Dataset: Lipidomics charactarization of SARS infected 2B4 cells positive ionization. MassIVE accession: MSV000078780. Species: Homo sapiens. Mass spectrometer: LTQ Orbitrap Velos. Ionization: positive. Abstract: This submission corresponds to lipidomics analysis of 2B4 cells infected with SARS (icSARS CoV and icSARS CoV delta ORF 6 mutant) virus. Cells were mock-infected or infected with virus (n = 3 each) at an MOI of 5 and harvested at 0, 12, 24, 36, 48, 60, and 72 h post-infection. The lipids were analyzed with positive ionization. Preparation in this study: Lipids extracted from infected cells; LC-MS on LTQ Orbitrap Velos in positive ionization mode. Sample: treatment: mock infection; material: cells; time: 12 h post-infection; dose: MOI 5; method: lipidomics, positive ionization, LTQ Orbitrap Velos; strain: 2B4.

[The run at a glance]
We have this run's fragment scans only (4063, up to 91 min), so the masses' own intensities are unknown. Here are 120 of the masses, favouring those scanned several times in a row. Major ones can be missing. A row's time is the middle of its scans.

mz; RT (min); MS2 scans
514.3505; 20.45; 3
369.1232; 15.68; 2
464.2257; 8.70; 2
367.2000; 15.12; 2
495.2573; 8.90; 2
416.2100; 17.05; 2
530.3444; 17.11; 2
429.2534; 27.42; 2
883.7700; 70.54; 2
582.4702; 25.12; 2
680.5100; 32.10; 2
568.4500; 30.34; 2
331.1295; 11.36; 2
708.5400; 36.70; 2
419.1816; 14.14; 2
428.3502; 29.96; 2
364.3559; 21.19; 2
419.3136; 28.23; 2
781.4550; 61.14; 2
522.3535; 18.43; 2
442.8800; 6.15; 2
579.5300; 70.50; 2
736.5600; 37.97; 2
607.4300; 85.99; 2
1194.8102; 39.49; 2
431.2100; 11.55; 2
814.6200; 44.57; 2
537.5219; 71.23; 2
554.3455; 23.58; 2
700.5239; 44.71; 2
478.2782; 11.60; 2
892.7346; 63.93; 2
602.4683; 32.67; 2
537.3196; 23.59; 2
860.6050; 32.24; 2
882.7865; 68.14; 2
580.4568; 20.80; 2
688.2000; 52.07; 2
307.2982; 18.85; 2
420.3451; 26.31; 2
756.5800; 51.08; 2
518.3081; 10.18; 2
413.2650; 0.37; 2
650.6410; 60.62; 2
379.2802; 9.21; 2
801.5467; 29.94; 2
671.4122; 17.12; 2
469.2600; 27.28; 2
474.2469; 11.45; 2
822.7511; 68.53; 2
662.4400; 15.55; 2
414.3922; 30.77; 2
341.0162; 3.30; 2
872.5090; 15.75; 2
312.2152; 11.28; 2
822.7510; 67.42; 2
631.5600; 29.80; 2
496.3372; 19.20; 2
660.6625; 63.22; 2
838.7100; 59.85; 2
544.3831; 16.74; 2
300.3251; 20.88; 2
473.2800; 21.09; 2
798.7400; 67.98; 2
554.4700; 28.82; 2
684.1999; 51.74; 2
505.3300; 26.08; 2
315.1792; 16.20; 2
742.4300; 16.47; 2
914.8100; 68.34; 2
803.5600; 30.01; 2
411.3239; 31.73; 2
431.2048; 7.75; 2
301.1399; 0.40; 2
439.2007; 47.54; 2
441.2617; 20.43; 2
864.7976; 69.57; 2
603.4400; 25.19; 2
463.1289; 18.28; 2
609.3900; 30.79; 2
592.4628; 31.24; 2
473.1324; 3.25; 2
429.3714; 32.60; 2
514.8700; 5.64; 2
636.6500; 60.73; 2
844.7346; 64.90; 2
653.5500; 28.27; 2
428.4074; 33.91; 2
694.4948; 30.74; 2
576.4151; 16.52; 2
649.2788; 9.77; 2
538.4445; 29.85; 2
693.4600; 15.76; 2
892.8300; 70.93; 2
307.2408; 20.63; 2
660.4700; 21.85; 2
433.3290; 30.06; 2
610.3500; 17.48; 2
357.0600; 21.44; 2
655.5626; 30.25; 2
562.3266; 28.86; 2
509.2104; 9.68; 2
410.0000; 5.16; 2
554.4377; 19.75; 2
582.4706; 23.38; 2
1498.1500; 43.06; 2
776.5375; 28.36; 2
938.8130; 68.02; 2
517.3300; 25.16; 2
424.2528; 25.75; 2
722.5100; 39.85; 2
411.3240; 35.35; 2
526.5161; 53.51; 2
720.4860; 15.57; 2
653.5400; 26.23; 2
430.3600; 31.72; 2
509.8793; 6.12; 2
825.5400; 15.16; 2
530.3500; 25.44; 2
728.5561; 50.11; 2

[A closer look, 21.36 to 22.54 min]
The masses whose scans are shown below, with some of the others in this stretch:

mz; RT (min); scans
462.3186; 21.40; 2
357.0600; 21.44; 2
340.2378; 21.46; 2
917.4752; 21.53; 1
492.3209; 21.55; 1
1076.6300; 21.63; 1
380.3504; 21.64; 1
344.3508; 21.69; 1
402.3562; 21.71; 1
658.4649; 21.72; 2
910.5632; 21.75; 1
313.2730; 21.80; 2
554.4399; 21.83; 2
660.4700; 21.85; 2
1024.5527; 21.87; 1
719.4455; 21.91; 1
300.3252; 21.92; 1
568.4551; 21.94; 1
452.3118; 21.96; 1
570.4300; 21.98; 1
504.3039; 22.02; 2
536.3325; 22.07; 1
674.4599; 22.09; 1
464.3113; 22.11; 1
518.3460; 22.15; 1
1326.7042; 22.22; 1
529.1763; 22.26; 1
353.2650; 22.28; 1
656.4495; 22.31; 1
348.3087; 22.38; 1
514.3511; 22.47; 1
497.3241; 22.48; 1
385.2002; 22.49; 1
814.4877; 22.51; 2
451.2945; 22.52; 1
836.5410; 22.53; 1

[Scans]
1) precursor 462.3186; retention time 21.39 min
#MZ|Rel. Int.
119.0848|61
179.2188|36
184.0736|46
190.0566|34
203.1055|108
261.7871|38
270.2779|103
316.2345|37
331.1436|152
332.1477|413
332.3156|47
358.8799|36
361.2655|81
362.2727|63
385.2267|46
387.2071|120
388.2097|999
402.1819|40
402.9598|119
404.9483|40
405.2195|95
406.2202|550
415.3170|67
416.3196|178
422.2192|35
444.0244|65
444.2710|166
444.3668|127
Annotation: Ion formula probably C27H44NO5+. This scan alone may not settle the call.

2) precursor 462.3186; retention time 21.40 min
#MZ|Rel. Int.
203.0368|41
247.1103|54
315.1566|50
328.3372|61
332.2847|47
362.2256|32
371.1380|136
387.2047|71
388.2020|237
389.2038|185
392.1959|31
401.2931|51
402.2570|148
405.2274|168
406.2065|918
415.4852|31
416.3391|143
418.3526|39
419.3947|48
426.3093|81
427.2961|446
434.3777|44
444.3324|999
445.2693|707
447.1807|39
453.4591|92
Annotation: Ion formula probably C27H44NO5+. This scan alone may not settle the call. Much of the strong signal is not assigned to this ion.

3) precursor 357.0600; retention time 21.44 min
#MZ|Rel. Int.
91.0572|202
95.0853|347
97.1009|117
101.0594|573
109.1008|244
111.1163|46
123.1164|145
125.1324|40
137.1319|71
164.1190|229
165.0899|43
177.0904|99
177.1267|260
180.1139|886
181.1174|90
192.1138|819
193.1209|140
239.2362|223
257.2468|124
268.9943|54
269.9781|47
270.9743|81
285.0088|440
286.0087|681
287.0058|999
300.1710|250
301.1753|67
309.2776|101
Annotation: Low-mass fragments fit 137.1319 C10H17+, 123.1164 C9H15+, 109.1008 C8H13+, 101.0594 C5H9O2+, 97.1009 C7H13+, 95.0853 C7H11+.

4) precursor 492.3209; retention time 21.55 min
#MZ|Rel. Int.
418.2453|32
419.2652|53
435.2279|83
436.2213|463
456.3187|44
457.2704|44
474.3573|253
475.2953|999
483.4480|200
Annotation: Ion formula probably C28H47NO4P+. This ion alone may not settle the call.
Fragment ions:
  475.2953: C28H44O4P+ (loss of NH3)

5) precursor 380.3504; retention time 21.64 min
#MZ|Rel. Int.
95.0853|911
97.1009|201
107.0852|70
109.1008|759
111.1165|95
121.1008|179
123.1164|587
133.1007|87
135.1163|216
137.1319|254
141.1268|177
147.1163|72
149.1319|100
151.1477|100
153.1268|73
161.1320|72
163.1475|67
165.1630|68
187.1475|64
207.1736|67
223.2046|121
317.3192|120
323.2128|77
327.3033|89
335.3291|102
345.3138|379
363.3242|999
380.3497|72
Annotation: Likely formula C24H42O2 ([M+NH4]+, ion C24H46NO2+).
Fragment ions:
  95.0853: C7H11+
  97.1009: C7H13+
  107.0852: C8H11+
  109.1008: C8H13+
  111.1165: C8H15+
  121.1008: C9H13+
  123.1164: C9H15+
  133.1007: C10H13+
  135.1163: C10H15+
  137.1319: C10H17+
  141.1268: C9H17O+
  147.1163: C11H15+
  149.1319: C11H17+
  151.1477: C11H19+
  153.1268: C10H17O+
  161.1320: C12H17+
  163.1475: C12H19+
  165.1630: C12H21+
  187.1475: C14H19+
  207.1736: C14H23O+ (loss of C10H23NO)
  223.2046: C15H27O+ (loss of C9H19NO)
  317.3192: C23H41+ (loss of CH5NO2)
  327.3033: C24H39+ (loss of 2 H2O + NH3)
  335.3291: C23H43O+ (loss of CH3NO)
  345.3138: C24H41O+ (loss of H2O + NH3)
  363.3242: C24H43O2+ (loss of NH3)
  380.3497: C24H46NO2+ precursor

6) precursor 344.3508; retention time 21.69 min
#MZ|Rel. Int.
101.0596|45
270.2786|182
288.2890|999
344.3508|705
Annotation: Ion formula probably C21H46NO2+.
Fragment ions:
  101.0596: C5H9O2+
  270.2786: C17H36NO+ (loss of C4H10O)
  288.2890: C17H38NO2+ (loss of C4H8)
  344.3508: C21H46NO2+ precursor

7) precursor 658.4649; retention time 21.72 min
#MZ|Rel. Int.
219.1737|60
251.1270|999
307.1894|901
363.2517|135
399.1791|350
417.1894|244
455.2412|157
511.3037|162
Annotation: Likely formula C39H60O7 ([M+NH4]+, ion C39H64NO7+). Class: Benzene and substituted derivatives.
Ranked candidates for C39H60O7 [M+NH4]+:
  CC(CO)(COC(=O)CCc1cc(C(C)(C)C)c(O)c(C(C)(C)C)c1)COC(=O)CCc1cc(C(C)(C)C)c(O)c(C(C)(C)C)c1 (in silico) (0.16)
  other (0.84)
Fragment ions:
  219.1737: C15H23O+
  251.1270: C14H19O4+
  307.1894: C18H27O4+
  363.2517: C22H35O4+
  417.1894: C23H29O7+

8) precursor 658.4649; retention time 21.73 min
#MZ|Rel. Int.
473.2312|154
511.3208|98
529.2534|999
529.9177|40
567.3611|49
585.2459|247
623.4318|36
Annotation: Composition C39H64NO7+; not identified further. This scan alone may not settle the call. Much of the strong signal is not assigned to this ion.

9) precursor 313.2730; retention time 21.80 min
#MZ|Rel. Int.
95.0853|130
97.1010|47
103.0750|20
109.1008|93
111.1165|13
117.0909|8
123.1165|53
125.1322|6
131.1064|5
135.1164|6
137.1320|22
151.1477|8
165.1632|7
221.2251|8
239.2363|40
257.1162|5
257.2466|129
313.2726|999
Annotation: Probably MG 16:0, C19H38O4, as [M+H-H2O]+.
Fragment ions:
  95.0853: C7H11+
  97.1010: C7H13+
  103.0750: C5H11O2+
  109.1008: C8H13+
  111.1165: C8H15+
  117.0909: C6H13O2+ (loss of C13H24O)
  123.1165: C9H15+ (loss of C10H22O3)
  125.1322: C9H17+ (loss of C10H20O3)
  131.1064: C7H15O2+ (loss of C12H22O)
  135.1164: C10H15+
  137.1320: C10H17+ (loss of C9H20O3)
  151.1477: C11H19+ (loss of C8H18O3)
  165.1632: C12H21+ (loss of C7H16O3)
  221.2251: C16H29+ (loss of C3H8O3)
  239.2363: C16H31O+ (loss of C3H6O2)
  257.2466: C16H33O2+ (loss of C3H4O)
  313.2726: C19H37O3+ precursor

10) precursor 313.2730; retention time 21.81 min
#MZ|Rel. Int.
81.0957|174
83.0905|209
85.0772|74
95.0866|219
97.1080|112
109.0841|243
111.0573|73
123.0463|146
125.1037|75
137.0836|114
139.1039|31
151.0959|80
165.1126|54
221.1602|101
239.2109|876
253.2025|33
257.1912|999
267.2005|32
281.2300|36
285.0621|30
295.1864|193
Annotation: Ion formula probably C19H37O3+. This scan alone may not settle the call. Much of the strong signal is not assigned to this ion.

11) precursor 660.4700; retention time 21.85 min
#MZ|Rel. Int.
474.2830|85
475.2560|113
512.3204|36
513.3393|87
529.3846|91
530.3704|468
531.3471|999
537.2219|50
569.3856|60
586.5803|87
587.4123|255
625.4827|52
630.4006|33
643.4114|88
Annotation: Ion formula probably C39H64NO7+. What was isolated is the M+2 isotope of that ion.

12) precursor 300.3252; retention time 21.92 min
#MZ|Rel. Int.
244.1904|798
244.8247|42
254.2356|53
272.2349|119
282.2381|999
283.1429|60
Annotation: Composition C19H42NO+; not identified further. This scan alone may not settle the call. Much of the strong signal is not assigned to this ion.

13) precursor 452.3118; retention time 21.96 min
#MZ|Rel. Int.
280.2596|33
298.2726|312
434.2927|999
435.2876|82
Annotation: Composition C22H47NO6P+; not identified further. This scan alone may not settle the call. Much of the strong signal is not assigned to this ion.

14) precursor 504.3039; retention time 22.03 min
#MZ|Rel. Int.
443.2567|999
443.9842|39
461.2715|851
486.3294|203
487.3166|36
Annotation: Composition C23H48NNaO7P+; not identified further. This scan alone may not settle the call. Much of the strong signal is not assigned to this ion.

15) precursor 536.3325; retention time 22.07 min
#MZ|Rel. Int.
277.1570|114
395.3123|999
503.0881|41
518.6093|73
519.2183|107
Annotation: Ion formula probably C26H51NO8P+.

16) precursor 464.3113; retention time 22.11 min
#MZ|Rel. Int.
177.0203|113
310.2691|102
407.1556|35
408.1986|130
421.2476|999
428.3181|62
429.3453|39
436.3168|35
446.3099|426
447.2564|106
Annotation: Composition C23H47NO6P+; not identified further. This scan alone may not settle the call. Much of the strong signal is not assigned to this ion.

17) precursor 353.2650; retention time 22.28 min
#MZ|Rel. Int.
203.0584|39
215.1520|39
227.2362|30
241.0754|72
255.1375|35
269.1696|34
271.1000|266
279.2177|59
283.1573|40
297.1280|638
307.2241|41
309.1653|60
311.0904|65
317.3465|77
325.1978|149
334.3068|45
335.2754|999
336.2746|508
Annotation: Ion formula probably C19H38NaO4+. This ion alone may not settle the call. Much of the strong signal is not assigned to this ion.

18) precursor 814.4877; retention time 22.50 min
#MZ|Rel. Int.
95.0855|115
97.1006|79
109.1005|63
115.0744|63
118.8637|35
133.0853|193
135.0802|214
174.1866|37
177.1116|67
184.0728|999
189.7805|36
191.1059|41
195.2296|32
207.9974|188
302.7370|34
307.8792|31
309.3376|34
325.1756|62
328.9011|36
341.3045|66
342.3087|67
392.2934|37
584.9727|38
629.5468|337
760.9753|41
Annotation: Low-mass fragments fit 135.0802 C9H11O+, 133.0853 C6H13O3+, 109.1005 C8H13+, 97.1006 C7H13+, 95.0855 C7H11+. Often a marker: 133.0853 (polyethylene glycol unit); isomers are possible.

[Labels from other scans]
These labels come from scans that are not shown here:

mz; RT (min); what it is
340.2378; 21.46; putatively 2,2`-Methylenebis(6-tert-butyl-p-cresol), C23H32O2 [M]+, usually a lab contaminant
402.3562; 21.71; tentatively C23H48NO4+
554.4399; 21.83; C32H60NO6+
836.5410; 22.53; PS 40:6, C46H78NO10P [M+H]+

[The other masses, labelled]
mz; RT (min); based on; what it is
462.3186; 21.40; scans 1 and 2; tentatively C27H44NO5+
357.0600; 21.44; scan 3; unassigned
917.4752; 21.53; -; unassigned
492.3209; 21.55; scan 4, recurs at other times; tentatively C28H47NO4P+ (perhaps background, or a peak's tail)
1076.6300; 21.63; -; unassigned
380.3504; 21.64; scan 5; probably C24H42O2 [M+NH4]+
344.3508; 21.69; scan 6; tentatively C21H46NO2+
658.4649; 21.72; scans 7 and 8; probably C39H60O7 [M+NH4]+
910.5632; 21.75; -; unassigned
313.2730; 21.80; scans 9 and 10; likely MG 16:0, C19H38O4 [M+H-H2O]+
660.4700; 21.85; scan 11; perhaps an isotope peak of C39H64NO7+
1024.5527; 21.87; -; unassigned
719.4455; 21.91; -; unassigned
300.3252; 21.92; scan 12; probably C19H42NO+ (the spectrum may be mixed)
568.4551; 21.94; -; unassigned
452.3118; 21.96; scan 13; probably C22H47NO6P+ (the spectrum may be mixed)
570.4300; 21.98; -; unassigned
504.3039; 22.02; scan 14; probably C23H48NNaO7P+ (the spectrum may be mixed)
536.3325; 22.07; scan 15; tentatively C26H51NO8P+
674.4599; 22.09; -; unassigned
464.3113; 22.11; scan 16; probably C23H47NO6P+ (the spectrum may be mixed)
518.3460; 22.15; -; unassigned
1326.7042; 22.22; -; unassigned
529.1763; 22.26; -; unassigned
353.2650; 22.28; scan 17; tentatively C19H38NaO4+ (the spectrum may be mixed)
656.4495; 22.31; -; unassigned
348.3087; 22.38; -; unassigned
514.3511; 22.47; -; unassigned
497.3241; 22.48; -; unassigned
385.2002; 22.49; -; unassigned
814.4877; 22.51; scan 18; unassigned
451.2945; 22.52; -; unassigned